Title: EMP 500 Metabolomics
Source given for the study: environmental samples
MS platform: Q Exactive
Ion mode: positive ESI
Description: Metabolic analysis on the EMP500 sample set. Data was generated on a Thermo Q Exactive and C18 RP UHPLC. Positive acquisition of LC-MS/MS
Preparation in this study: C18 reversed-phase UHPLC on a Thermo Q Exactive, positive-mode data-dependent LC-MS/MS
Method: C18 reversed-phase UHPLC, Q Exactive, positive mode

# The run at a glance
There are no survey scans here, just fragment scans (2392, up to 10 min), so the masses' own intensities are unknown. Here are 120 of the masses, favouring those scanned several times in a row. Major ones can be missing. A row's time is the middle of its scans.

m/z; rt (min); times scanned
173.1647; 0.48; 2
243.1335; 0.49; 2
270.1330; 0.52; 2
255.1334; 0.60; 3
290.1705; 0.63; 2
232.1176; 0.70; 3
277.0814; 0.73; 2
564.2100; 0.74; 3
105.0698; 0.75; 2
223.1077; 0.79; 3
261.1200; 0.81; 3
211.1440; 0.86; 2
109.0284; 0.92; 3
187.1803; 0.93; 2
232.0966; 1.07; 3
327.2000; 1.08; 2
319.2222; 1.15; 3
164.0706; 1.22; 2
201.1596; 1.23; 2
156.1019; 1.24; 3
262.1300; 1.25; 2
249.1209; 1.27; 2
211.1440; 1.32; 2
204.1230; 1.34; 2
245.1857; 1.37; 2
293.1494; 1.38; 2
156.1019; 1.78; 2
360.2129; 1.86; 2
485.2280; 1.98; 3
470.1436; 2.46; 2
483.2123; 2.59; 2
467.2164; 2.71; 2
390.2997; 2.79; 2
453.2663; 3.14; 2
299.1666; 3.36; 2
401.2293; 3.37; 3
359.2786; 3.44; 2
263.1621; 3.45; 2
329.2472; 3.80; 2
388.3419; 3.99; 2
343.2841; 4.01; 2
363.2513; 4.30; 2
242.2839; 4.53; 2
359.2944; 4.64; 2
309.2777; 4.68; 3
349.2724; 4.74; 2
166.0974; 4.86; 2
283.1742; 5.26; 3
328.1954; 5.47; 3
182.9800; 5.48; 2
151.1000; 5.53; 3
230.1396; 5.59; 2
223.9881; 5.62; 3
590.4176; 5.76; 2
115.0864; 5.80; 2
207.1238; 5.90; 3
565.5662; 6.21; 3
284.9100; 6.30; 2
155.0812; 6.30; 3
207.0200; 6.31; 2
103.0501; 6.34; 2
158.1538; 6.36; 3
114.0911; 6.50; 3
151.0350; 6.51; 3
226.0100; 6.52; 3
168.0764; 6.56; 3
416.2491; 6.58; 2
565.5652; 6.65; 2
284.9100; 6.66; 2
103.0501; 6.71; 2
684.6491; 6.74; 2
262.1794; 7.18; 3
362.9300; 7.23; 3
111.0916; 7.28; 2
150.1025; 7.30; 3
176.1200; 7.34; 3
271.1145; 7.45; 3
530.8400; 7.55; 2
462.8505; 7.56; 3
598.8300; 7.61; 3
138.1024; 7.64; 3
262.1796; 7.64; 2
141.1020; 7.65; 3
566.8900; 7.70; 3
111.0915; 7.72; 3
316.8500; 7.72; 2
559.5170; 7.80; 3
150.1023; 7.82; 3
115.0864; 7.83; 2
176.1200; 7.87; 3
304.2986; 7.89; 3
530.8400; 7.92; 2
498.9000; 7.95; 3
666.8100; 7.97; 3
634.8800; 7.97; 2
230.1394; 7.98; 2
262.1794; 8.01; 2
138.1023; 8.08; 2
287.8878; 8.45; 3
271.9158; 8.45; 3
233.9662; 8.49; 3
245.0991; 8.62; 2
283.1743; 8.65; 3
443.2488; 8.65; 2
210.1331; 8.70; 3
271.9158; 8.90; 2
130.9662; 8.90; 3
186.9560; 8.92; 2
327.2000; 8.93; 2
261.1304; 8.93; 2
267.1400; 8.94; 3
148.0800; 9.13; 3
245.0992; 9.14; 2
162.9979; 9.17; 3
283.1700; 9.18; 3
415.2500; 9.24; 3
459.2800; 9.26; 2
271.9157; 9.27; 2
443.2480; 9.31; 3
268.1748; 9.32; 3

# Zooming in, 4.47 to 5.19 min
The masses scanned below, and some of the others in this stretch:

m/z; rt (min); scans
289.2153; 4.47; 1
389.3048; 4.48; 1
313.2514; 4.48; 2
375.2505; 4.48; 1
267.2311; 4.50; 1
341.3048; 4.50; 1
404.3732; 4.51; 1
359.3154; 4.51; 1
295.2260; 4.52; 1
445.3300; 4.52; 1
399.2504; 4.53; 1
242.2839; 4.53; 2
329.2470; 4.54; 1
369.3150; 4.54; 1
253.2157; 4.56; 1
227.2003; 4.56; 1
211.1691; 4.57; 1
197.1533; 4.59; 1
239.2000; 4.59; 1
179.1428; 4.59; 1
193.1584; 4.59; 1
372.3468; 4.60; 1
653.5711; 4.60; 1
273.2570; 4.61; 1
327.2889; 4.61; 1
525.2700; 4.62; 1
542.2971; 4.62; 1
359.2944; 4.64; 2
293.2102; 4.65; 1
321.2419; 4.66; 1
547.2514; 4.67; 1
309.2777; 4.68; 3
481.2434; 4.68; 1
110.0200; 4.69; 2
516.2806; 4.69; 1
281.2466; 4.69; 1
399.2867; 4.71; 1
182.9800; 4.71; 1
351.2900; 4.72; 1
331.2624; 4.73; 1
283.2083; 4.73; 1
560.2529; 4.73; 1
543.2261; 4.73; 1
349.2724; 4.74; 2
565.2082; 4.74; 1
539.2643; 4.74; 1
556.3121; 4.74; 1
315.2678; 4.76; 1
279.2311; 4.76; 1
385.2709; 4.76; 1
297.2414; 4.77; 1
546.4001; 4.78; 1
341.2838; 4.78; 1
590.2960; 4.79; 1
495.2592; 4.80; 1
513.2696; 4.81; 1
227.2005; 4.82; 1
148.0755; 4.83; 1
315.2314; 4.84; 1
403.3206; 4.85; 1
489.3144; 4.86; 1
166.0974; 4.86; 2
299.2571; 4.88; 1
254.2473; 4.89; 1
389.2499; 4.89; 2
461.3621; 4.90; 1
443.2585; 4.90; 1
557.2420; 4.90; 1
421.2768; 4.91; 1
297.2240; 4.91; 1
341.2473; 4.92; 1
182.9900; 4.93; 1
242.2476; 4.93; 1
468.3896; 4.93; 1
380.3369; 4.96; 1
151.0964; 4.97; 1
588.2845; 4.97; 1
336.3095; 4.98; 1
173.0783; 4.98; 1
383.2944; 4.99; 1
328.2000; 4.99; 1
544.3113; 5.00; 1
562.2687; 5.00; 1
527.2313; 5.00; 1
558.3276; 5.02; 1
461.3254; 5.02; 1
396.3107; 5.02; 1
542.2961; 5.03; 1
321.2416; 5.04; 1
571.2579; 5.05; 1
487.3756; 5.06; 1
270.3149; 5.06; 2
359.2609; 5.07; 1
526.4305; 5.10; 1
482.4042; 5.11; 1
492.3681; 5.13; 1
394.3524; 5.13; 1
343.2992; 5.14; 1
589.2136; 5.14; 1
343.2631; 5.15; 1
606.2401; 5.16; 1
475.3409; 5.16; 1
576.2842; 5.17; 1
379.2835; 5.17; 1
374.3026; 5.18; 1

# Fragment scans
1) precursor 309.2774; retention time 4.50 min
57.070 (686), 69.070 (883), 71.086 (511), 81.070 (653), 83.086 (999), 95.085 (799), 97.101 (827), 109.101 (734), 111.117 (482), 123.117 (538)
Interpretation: Ion formula C20H37O2+; adduct and structure open. Class: Fatty Acyls.
Peak formulas, by exact mass: 123.117 C9H15+; 111.117 C8H15+; 109.101 C8H13+; 97.101 C7H13+; 95.085 C7H11+; 83.086 C6H11+; 81.070 C6H9+; 71.086 C5H11+; 69.070 C5H9+; 57.070 C4H9+

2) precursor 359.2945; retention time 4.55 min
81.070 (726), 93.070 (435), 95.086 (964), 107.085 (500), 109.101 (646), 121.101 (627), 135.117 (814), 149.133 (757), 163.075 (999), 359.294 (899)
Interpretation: Ion formula C24H39O2+; adduct and structure open. Class: Steroids and steroid derivatives.
Peak formulas, by exact mass: 359.294 C24H39O2+ precursor; 163.075 C10H11O2+; 149.133 C11H17+; 135.117 C10H15+; 121.101 C9H13+; 109.101 C8H13+; 107.085 C8H11+; 95.086 C7H11+; 93.070 C7H9+; 81.070 C6H9+

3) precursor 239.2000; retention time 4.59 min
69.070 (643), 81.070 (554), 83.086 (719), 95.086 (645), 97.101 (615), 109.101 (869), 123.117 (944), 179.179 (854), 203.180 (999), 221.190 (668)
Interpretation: Ion formula C15H27O2+; adduct and structure open.
Peak formulas, by exact mass: 221.190 C15H25O+ (loss of H2O); 203.180 C15H23+ (loss of 2 H2O); 179.179 C13H23+ (loss of C2H4O2); 123.117 C9H15+; 109.101 C8H13+; 97.101 C7H13+; 95.086 C7H11+; 83.086 C6H11+; 81.070 C6H9+; 69.070 C5H9+

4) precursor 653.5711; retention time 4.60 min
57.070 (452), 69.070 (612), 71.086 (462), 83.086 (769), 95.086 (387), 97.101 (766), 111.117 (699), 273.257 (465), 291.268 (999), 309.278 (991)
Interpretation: Ion formula C40H77O6+; adduct and structure open.
Peak formulas, by exact mass: 309.278 C20H37O2+; 291.268 C20H35O+; 273.257 C20H33+; 111.117 C8H15+; 97.101 C7H13+; 95.086 C7H11+; 83.086 C6H11+; 71.086 C5H11+; 69.070 C5H9+; 57.070 C4H9+

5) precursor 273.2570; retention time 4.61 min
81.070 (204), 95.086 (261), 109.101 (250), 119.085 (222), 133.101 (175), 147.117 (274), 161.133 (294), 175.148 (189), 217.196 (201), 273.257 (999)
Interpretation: Ion formula C20H33+; adduct and structure open.
Peak formulas, by exact mass: 273.257 C20H33+ precursor; 217.196 C16H25+ (loss of C4H8); 175.148 C13H19+ (loss of C7H14); 161.133 C12H17+; 147.117 C11H15+; 133.101 C10H13+; 119.085 C9H11+; 109.101 C8H13+; 95.086 C7H11+; 81.070 C6H9+

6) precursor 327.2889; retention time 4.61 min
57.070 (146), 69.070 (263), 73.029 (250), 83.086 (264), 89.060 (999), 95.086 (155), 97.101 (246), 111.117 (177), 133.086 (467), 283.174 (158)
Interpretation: Tentatively the lipid FA 20:1;O (C20H38O3, [M+H]+).
Peak formulas, by exact mass: 111.117 C8H15+; 97.101 C7H13+; 95.086 C7H11+; 83.086 C6H11+; 73.029 C3H5O2+; 69.070 C5H9+; 57.070 C4H9+

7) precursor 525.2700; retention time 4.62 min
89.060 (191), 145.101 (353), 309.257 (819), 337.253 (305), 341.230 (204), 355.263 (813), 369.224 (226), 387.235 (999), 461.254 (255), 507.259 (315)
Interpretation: Neutral losses: H2O to 507.259, CH2O2 + H2O to 461.254. Fragments with one fitting formula: 145.101 C11H13+, 89.060 C4H9O2+. Ranked ion formulas (unconfirmed): C28H37N4O6+, score 0.37. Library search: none.

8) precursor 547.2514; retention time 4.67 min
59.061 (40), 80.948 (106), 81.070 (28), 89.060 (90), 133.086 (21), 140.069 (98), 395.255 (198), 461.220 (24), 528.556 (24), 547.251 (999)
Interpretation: Best ion formula, uncertain: C25H35N6O8+. This spectrum alone may not be enough to confirm it.
Peak formulas, by exact mass: 547.251 C25H35N6O8+ precursor; 140.069 C5H8N4O+•; 133.086 C6H13O3+; 89.060 C4H9O2+; 81.070 C6H9+; 59.061 C2H7N2+
Candidates for C25H34N6O8 [M+H]+, with the chance of each: CCC(C)C(NC(=O)C(CC(=O)O)NC(=O)C(Cc1ccc(O)cc1)NC(=O)C(N)Cc1cnc[nH]1)C(=O)O (in silico) (0.06); CC(C)CC(NC(=O)C(CC(=O)O)NC(=O)C(Cc1ccc(O)cc1)NC(=O)C(N)Cc1cnc[nH]1)C(=O)O (in silico) (0.05); none of these (0.89)

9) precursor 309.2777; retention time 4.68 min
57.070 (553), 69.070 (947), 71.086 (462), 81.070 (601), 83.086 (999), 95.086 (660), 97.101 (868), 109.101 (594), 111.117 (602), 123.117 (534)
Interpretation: Elutes with scan 6, and the two masses fit one molecule, C20H38O3, as [M+H]+ there and [M+H-H2O]+ here. So this ion is probably C20H37O2+.
Peak formulas, by exact mass: 123.117 C9H15+; 111.117 C8H15+; 109.101 C8H13+; 97.101 C7H13+; 95.086 C7H11+; 83.086 C6H11+; 81.070 C6H9+; 71.086 C5H11+; 69.070 C5H9+; 57.070 C4H9+

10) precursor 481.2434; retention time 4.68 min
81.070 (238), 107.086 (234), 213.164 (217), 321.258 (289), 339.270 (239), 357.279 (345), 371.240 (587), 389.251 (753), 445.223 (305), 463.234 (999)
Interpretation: Neutral losses: H2O to 463.234, 2 H2O to 445.223. Fragments with one fitting formula: 107.086 C8H11+, 81.070 C6H9+. Ranked ion formulas (unconfirmed): C26H41O4S2+, score 0.38. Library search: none.

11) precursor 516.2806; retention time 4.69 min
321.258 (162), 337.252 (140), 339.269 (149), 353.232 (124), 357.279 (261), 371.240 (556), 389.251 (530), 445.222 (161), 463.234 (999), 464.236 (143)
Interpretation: Ion C25H42NO10+, likely [M+NH4]+ of C25H38O10; structure open. This scan alone may not settle the call.
Peak formulas, by exact mass: 463.234 C25H35O8+ (loss of 2 H2O + NH3); 445.222 C25H33O7+; 357.279 C24H37O2+; 353.232 C20H33O5+; 339.269 C24H35O+; 337.252 C24H33O+; 321.258 C24H33+

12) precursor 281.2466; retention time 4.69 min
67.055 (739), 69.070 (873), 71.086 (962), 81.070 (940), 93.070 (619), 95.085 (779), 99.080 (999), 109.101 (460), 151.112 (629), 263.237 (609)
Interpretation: Ion formula C18H33O2+; adduct and structure open. Class: Fatty Acyls.
Peak formulas, by exact mass: 263.237 C18H31O+ (loss of H2O); 151.112 C10H15O+; 109.101 C8H13+; 99.080 C6H11O+; 95.085 C7H11+; 93.070 C7H9+; 81.070 C6H9+; 71.086 C5H11+; 69.070 C5H9+; 67.055 C5H7+

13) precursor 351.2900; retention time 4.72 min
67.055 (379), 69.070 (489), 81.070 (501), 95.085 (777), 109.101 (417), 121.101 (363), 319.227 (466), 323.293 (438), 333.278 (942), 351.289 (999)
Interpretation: Level 3: related to the [M+H-H2O]+ ion of 8-hydroxy-8-(3-octyloxiran-2-yl)octanoic acid, CCCCCCCCC1OC1C(O)CCCCCCC(=O)O, with +C4H6 (+54.0470 Da). Ion formula C22H39O3+. The link is tentative.
Peak formulas, by exact mass: 351.289 C22H39O3+ precursor; 333.278 C22H37O2+ (loss of H2O); 121.101 C9H13+; 109.101 C8H13+; 95.085 C7H11+; 81.070 C6H9+; 69.070 C5H9+; 67.055 C5H7+

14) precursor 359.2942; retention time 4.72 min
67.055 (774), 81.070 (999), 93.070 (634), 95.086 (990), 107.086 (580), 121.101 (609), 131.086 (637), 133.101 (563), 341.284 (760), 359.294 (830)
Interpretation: Ion formula C24H39O2+; adduct and structure open.
Peak formulas, by exact mass: 359.294 C24H39O2+ precursor; 341.284 C24H37O+ (loss of H2O); 133.101 C10H13+; 131.086 C10H11+; 121.101 C9H13+; 107.086 C8H11+; 95.086 C7H11+; 93.070 C7H9+; 81.070 C6H9+; 67.055 C5H7+

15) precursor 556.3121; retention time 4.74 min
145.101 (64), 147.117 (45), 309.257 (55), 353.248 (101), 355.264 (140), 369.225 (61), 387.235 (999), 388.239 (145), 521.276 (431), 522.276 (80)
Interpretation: Neutral losses: H2O + NH3 to 521.276. Fragments with one fitting formula: 145.101 C11H13+. Formula: undetermined. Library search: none.

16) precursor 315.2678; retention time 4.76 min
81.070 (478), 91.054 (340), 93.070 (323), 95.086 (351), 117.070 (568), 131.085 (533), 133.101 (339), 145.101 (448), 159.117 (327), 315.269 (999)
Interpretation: Ion formula C22H35O+; adduct and structure open.
Peak formulas, by exact mass: 315.269 C22H35O+ precursor; 159.117 C12H15+; 145.101 C11H13+; 133.101 C10H13+; 131.085 C10H11+; 117.070 C9H9+; 95.086 C7H11+; 93.070 C7H9+; 91.054 C7H7+; 81.070 C6H9+

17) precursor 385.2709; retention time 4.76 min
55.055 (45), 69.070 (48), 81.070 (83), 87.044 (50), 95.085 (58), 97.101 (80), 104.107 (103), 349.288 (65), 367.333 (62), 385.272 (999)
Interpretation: Fragments with one fitting formula: 104.107 C5H14NO+, 97.101 C7H13+, 95.085 C7H11+, 87.044 C4H7O2+, 81.070 C6H9+, 69.070 C5H9+, 55.055 C4H7+. Formula: undetermined. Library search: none.

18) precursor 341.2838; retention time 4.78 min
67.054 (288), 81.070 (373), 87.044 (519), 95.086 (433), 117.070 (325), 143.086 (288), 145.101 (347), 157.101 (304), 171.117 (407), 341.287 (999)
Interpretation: Fragments with one fitting formula: 171.117 C13H15+, 157.101 C12H13+, 145.101 C11H13+, 143.086 C11H11+, 117.070 C9H9+, 95.086 C7H11+, 87.044 C4H7O2+, 81.070 C6H9+, 67.054 C5H7+. Formula: undetermined. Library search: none.

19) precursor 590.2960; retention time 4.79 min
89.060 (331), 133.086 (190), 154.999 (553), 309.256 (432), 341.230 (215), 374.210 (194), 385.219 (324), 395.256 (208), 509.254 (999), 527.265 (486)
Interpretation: Fragments with one fitting formula: 133.086 C6H13O3+, 89.060 C4H9O2+. Formula: undetermined. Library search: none.

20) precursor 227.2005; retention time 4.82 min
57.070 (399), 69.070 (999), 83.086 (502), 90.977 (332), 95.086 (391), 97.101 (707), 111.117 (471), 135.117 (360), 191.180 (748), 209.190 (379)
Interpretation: Ion formula C14H27O2+; adduct and structure open.
Peak formulas, by exact mass: 209.190 C14H25O+ (loss of H2O); 191.180 C14H23+ (loss of 2 H2O); 111.117 C8H15+; 97.101 C7H13+; 95.086 C7H11+; 83.086 C6H11+; 69.070 C5H9+; 57.070 C4H9+

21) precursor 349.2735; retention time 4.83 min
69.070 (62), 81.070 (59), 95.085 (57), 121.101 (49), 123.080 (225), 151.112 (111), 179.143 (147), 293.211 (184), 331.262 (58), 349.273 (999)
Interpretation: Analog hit: FA 20:3;O | [M+H-H2O]+ | delta +44.0262 | +C2H4O. That gives C22H37O3+. The link is tentative.
Peak formulas, by exact mass: 349.273 C22H37O3+ precursor; 331.262 C22H35O2+ (loss of H2O); 293.211 C18H29O3+ (loss of C4H8); 179.143 C12H19O+; 151.112 C10H15O+; 123.080 C8H11O+; 121.101 C9H13+; 95.085 C7H11+; 81.070 C6H9+; 69.070 C5H9+

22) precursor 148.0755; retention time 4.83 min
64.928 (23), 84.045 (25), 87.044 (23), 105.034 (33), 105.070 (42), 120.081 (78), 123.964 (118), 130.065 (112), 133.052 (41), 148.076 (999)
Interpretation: Ion formula C9H10NO+; adduct and structure open. Class: Indoles and derivatives.
Peak formulas, by exact mass: 148.076 C9H10NO+ precursor; 133.052 C8H7NO+•; 130.065 C9H8N+ (loss of H2O); 120.081 C8H10N+ (loss of CO); 105.070 C8H9+ (loss of HNCO); 105.034 C7H5O+ (loss of C2H5N); 84.045 C4H6NO+ (loss of C5H4)

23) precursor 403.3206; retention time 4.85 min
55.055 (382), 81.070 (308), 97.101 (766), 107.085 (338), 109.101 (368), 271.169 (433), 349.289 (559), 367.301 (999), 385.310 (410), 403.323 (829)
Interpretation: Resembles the [M+H]+ spectrum of cholestan-6-oxo-3,5-diol (LMST01010126) (CC(C)CCCC(C)C1CCC2C3CC(=O)C4(O)CC(O)CCC4(C)C3CCC12C, m/z 419.3520); the precursor differs by -CH4. Ion C26H43O3+, neutral C26H42O3. The formula is firmer than the structure.
Peak formulas, by exact mass: 403.323 C26H43O3+ precursor; 385.310 C26H41O2+ (loss of H2O); 367.301 C26H39O+ (loss of 2 H2O); 349.289 C26H37+ (loss of 3 H2O); 109.101 C8H13+; 107.085 C8H11+; 97.101 C7H13+; 81.070 C6H9+; 55.055 C4H7+

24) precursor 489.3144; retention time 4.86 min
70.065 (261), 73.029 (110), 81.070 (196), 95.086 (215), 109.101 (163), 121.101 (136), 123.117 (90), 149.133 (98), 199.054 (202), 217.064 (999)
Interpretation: Fragments with one fitting formula: 149.133 C11H17+, 123.117 C9H15+, 121.101 C9H13+, 109.101 C8H13+, 95.086 C7H11+, 81.070 C6H9+, 73.029 C3H5O2+, 70.065 C4H8N+. Ranked ion formulas (unconfirmed): C28H45N2O3S+, score 0.29. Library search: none.

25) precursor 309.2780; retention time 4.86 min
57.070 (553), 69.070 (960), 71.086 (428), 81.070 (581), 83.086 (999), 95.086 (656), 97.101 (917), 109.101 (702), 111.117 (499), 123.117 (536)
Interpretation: This mass peaks at the same time as that of scan 6, and together they fit one molecule, C20H38O3, as [M+H]+ there and [M+H-H2O]+ here. So this ion is probably C20H37O2+.
Peak formulas, by exact mass: 123.117 C9H15+; 111.117 C8H15+; 109.101 C8H13+; 97.101 C7H13+; 95.086 C7H11+; 83.086 C6H11+; 81.070 C6H9+; 71.086 C5H11+; 69.070 C5H9+; 57.070 C4H9+

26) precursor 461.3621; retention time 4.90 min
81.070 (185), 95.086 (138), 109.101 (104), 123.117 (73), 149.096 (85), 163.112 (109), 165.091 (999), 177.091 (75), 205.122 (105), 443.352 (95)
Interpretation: Ion formula C29H49O4+; adduct and structure open. Class: Prenol lipids.
Peak formulas, by exact mass: 443.352 C29H47O3+ (loss of H2O); 205.122 C13H17O2+; 177.091 C11H13O2+; 165.091 C10H13O2+; 163.112 C11H15O+; 149.096 C10H13O+; 123.117 C9H15+; 109.101 C8H13+; 95.086 C7H11+; 81.070 C6H9+

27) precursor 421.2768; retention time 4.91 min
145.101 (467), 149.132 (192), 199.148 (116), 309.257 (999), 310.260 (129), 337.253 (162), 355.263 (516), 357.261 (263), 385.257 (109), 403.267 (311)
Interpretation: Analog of methyl (3alpha)-3-hydroxy-12-oxocholan-24-oate (COC(=O)CCC(C)C1CCC2C3CCC4CC(O)CCC4(C)C3CC(=O)C12C); mass difference +15.9772, +S -O. That gives C25H40O3S ([M+H]+). The formula is firmer than the structure.
Peak formulas, by exact mass: 403.267 C25H39O2S+ (loss of H2O); 385.257 C25H37OS+ (loss of 2 H2O); 355.263 C24H35O2+; 337.253 C24H33O+; 309.257 C23H33+; 199.148 C15H19+; 149.132 C11H17+; 145.101 C11H13+

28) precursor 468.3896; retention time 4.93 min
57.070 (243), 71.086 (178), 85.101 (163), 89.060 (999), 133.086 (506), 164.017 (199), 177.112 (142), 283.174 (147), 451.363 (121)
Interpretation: Tentatively Hexaethylene glycol monododecyl ether, CCCCCCCCCCCCOCCOCCOCCOCCOCCOCCO or a related isomer (C24H50O7, [M+NH4]+). Class: Organooxygen compounds.
Peak formulas, by exact mass: 451.363 C24H51O7+ (loss of NH3); 283.174 C12H27O7+; 85.101 C6H13+; 71.086 C5H11+; 57.070 C4H9+

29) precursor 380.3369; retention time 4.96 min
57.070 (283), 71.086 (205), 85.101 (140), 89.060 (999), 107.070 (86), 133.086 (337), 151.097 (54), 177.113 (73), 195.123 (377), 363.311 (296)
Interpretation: [M+NH4]+ of C20H42O5; probably 3,6,9,12-Tetraoxatetracosan-1-ol, CCCCCCCCCCCCOCCOCCOCCOCCO or a near isomer. Class: Organooxygen compounds.
Peak formulas, by exact mass: 363.311 C20H43O5+ (loss of NH3); 195.123 C8H19O5+; 151.097 C6H15O4+; 107.070 C4H11O3+; 85.101 C6H13+; 71.086 C5H11+; 57.070 C4H9+

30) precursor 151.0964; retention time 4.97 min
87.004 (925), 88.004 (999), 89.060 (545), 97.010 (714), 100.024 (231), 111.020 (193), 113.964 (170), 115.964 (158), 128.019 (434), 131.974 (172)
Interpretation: Ion formula C6H15O4+; adduct and structure open. Much of the strong signal is not assigned to this ion.

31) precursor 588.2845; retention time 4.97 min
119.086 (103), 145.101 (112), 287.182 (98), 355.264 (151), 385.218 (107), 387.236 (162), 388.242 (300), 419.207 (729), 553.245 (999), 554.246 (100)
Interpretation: Fragments with one fitting formula: 145.101 C11H13+, 119.086 C9H11+. Formula: undetermined. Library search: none.

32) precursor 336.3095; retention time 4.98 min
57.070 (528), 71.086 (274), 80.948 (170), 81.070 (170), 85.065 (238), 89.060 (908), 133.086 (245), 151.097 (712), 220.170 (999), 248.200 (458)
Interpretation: Best ion formula, uncertain: C18H42NO4+. Class: Organooxygen compounds.
Peak formulas, by exact mass: 151.097 C6H15O4+; 85.065 C5H9O+; 81.070 C6H9+; 71.086 C5H11+; 57.070 C4H9+

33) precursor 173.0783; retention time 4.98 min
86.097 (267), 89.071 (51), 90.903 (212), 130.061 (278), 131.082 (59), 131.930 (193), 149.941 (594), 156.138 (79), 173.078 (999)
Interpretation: Formula: undetermined. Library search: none.

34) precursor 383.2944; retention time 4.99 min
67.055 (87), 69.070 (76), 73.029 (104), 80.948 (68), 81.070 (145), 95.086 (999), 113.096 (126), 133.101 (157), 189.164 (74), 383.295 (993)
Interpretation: Ion formula C26H39O2+; adduct and structure open. Class: Steroids and steroid derivatives.
Peak formulas, by exact mass: 383.295 C26H39O2+ precursor; 189.164 C14H21+; 133.101 C10H13+; 113.096 C7H13O+; 95.086 C7H11+; 81.070 C6H9+; 73.029 C3H5O2+; 69.070 C5H9+; 67.055 C5H7+

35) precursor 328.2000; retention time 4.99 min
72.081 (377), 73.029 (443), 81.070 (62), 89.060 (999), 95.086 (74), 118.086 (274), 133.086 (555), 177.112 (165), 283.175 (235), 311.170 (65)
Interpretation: Fragments with one fitting formula: 133.086 C6H13O3+, 118.086 C5H12NO2+, 95.086 C7H11+, 89.060 C4H9O2+, 81.070 C6H9+, 73.029 C3H5O2+, 72.081 C4H10N+. Formula: undetermined. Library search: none.

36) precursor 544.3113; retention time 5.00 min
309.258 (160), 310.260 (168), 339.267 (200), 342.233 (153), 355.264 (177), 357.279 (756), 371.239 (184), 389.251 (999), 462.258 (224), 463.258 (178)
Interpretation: Best ion formula, uncertain: C27H46NO10+.
Peak formulas, by exact mass: 463.258 C25H37NO7+•; 357.279 C24H37O2+; 355.264 C24H35O2+; 339.267 C24H35O+
Candidates for C27H42O10 [M+NH4]+, with the chance of each: CC12CC(=O)C3C(CCC4CC(OC5OC(C(=O)O)C(O)C(O)C5O)CCC43C)C1CCC2C(O)CO (0.07); CC12CCC(O)CC1CCC1C2CCC2(C)C1CCC2(O)C(=O)COC1OC(C(=O)O)C(O)C(O)C1O (0.03); none of these (0.90)

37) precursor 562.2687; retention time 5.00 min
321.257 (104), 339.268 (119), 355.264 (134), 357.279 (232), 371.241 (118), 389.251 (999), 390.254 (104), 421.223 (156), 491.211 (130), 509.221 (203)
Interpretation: Formula: undetermined. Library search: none.

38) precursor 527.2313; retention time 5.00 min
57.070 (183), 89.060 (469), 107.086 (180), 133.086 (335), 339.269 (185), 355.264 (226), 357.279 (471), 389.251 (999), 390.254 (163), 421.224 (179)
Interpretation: Ranked ion formulas (unconfirmed): C26H41O7P2+, score 0.84; C26H39O9S+, score 0.11. Top candidate: [M+H]+ of C26H40O7P2. Under C26H41O7P2+: fragments: 357.279 C24H37O2+, 355.264 C24H35O2+, 339.269 C24H35O+, 107.086 C8H11+, 57.070 C4H9+. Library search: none.

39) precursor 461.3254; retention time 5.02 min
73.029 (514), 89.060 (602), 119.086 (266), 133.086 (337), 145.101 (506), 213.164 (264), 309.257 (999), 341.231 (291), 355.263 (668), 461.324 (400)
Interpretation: [M+H]+ of C28H44O5; best candidate, uncertain: CC(CCC(=O)OCC=CCO)C1CCC2C3CCC4CC(O)CCC4(C)C3CC(=O)C12C. Class: Steroids and steroid derivatives.
Peak formulas, by exact mass: 461.324 C28H45O5+ precursor; 355.263 C24H35O2+; 341.231 C19H33O5+; 309.257 C23H33+; 213.164 C16H21+; 145.101 C11H13+; 119.086 C9H11+; 73.029 C3H5O2+
Candidates for C28H44O5 [M+H]+, with the chance of each: CC(CCC(=O)OCC=CCO)C1CCC2C3CCC4CC(O)CCC4(C)C3CC(=O)C12C (0.51); CCOC(=O)CCC(C)C1CCC2C3CCC4CC(OC(C)=O)CCC4(C)C3CC(=O)C12C (0.08); CCOC(=O)C1CCC2(C)C(CCC3C2CC(=O)C2(C)C(C(C)CCC(=O)OC)CCC32)C1 (0.06); none of these (0.35)

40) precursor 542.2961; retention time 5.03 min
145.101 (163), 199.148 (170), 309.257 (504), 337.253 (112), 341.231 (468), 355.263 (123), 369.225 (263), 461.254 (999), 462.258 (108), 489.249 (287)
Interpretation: Fragments with one fitting formula: 145.101 C11H13+. Formula: undetermined. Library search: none.

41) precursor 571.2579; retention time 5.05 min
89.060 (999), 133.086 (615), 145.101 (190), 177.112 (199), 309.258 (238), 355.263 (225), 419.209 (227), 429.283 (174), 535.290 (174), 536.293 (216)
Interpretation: Fragments with one fitting formula: 145.101 C11H13+, 89.060 C4H9O2+. Formula: undetermined. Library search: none.

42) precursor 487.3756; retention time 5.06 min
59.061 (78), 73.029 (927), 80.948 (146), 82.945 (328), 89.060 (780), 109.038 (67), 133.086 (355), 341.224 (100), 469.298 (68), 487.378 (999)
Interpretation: Fragments with one fitting formula: 133.086 C6H13O3+, 89.060 C4H9O2+, 73.029 C3H5O2+, 59.061 C2H7N2+. Formula: undetermined. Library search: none.

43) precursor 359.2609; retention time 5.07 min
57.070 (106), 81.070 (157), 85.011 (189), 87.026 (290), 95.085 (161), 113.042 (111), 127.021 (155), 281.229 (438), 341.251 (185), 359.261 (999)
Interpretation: Neutral losses: H2O to 341.251. Ranked ion formulas (unconfirmed): C20H39O3S+, score 0.75. Under C20H39O3S+: fragments: 341.251 C20H37O2S+, 281.229 C18H33S+, 127.021 C6H7OS+, 113.042 C6H9S+, 95.085 C7H11+, 87.026 C4H7S+, 85.011 C4H5S+, 81.070 C6H9+, 57.070 C4H9+. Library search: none.

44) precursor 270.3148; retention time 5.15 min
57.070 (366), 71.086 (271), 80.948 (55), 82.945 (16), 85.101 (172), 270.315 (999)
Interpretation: Ion formula C18H40N+; adduct and structure open. Class: Organonitrogen compounds.
Peak formulas, by exact mass: 270.315 C18H40N+ precursor; 85.101 C6H13+; 71.086 C5H11+; 57.070 C4H9+

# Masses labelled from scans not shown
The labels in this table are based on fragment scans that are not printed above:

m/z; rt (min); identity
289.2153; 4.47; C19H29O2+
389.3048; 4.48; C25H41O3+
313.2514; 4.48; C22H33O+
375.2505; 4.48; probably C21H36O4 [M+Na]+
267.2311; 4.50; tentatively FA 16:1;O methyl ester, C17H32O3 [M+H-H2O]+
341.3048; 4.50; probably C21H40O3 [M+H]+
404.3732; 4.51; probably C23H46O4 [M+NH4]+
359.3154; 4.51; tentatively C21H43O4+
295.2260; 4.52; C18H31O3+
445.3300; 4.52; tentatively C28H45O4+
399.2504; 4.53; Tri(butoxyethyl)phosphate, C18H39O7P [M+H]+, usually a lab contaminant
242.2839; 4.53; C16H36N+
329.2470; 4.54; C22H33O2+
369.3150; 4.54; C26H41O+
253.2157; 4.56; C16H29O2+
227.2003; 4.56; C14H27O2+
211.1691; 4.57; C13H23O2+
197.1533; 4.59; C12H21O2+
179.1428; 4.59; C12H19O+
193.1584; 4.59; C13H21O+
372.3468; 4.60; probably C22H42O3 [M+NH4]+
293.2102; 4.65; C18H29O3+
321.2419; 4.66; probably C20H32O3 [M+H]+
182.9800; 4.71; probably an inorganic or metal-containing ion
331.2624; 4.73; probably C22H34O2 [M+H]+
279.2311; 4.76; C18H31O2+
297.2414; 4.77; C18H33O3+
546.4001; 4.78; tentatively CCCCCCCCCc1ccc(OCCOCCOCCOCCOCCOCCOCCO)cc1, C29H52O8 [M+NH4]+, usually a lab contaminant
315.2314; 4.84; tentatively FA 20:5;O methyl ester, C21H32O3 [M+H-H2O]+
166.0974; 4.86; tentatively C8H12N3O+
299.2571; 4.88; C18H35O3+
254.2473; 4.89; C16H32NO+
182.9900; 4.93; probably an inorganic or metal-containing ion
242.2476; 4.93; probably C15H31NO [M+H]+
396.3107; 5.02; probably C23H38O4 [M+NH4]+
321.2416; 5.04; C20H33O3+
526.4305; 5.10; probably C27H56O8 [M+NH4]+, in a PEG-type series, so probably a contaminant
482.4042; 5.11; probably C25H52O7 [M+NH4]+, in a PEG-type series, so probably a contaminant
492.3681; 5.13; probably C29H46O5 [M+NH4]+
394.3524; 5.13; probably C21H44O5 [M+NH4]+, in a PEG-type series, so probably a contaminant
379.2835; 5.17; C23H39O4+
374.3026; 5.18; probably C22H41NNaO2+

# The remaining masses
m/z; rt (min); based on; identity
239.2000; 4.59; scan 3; C15H27O2+
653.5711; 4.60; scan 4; C40H77O6+
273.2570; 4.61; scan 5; C20H33+
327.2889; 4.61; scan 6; tentatively FA 20:1;O, C20H38O3 [M+H]+
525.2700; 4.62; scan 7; unlabelled
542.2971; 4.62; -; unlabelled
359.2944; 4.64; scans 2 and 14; C24H39O2+
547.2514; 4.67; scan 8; tentatively C25H35N6O8+
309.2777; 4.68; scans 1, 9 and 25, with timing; probably [M+H-H2O]+ of the molecule that gives 327.2889 (tentatively FA 20:1;O)
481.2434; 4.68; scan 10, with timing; probably [M+H-H2O]+ of the molecule that gives 516.2806 (C25H38O10)
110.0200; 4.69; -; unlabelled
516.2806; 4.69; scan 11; probably C25H38O10 [M+NH4]+
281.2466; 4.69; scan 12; C18H33O2+
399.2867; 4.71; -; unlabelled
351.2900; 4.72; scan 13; C22H39O3+
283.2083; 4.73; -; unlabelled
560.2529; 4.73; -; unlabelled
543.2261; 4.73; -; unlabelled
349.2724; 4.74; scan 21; C22H37O3+
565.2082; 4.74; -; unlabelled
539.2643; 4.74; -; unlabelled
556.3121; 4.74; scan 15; unlabelled
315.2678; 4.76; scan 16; C22H35O+
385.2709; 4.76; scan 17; unlabelled
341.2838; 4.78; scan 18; unlabelled
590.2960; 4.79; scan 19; unlabelled
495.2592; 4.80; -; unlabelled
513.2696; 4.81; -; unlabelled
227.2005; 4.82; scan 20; C14H27O2+
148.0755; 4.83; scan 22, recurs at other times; C9H10NO+ (perhaps background, or a peak's tail)
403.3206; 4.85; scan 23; probably C26H42O3 [M+H]+
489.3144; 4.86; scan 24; unlabelled
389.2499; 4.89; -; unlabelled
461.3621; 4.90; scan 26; C29H49O4+
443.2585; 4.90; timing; probably [M+Na]+ of the molecule that gives 421.2768 (C25H40O3S)
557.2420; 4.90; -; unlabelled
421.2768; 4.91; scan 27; probably C25H40O3S [M+H]+
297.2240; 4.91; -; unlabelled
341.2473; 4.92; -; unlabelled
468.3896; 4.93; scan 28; tentatively Hexaethylene glycol monododecyl ether or an isomer, C24H50O7 [M+NH4]+, usually a lab contaminant
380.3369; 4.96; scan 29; likely 3,6,9,12-Tetraoxatetracosan-1-ol or an isomer, C20H42O5 [M+NH4]+, usually a lab contaminant
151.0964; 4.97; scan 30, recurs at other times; probably C6H15O4+ (the spectrum may be mixed) (perhaps background, or a peak's tail)
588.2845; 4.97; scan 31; unlabelled
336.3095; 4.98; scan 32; tentatively C18H42NO4+
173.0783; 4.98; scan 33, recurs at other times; unlabelled (perhaps background, or a peak's tail)
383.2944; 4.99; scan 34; C26H39O2+
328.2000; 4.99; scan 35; unlabelled
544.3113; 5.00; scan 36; tentatively C27H46NO10+
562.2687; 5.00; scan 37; unlabelled
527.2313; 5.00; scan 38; unlabelled
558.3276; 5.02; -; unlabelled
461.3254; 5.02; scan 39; tentatively CC(CCC(=O)OCC=CCO)C1CCC2C3CCC4CC(O)CCC4(C)C3CC(=O)C12C, C28H44O5 [M+H]+
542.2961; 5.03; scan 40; unlabelled
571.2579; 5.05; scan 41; unlabelled
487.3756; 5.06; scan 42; unlabelled
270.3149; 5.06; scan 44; C18H40N+
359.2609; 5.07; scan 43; unlabelled
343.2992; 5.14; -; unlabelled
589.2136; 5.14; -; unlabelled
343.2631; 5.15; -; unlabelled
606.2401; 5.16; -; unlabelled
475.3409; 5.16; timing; probably [M+H]+ of the molecule that gives 492.3681 (C29H46O5)
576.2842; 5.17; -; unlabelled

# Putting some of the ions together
- At 4.61 min, 2 masses probably come from one molecule, tentatively FA 20:1;O (C20H38O3): 327.2889 [M+H]+ and 309.2777 [M+H-H2O]+.
- At 4.69 min, 2 masses probably come from one molecule, C25H38O10: 516.2806 [M+NH4]+ and 481.2434 [M+H-H2O]+.
- At 4.91 min, 2 masses probably come from one molecule, C25H40O3S: 421.2768 [M+H]+ and 443.2585 [M+Na]+.
- At 5.13 min, 2 masses probably come from one molecule, C29H46O5: 492.3681 [M+NH4]+ and 475.3409 [M+H]+.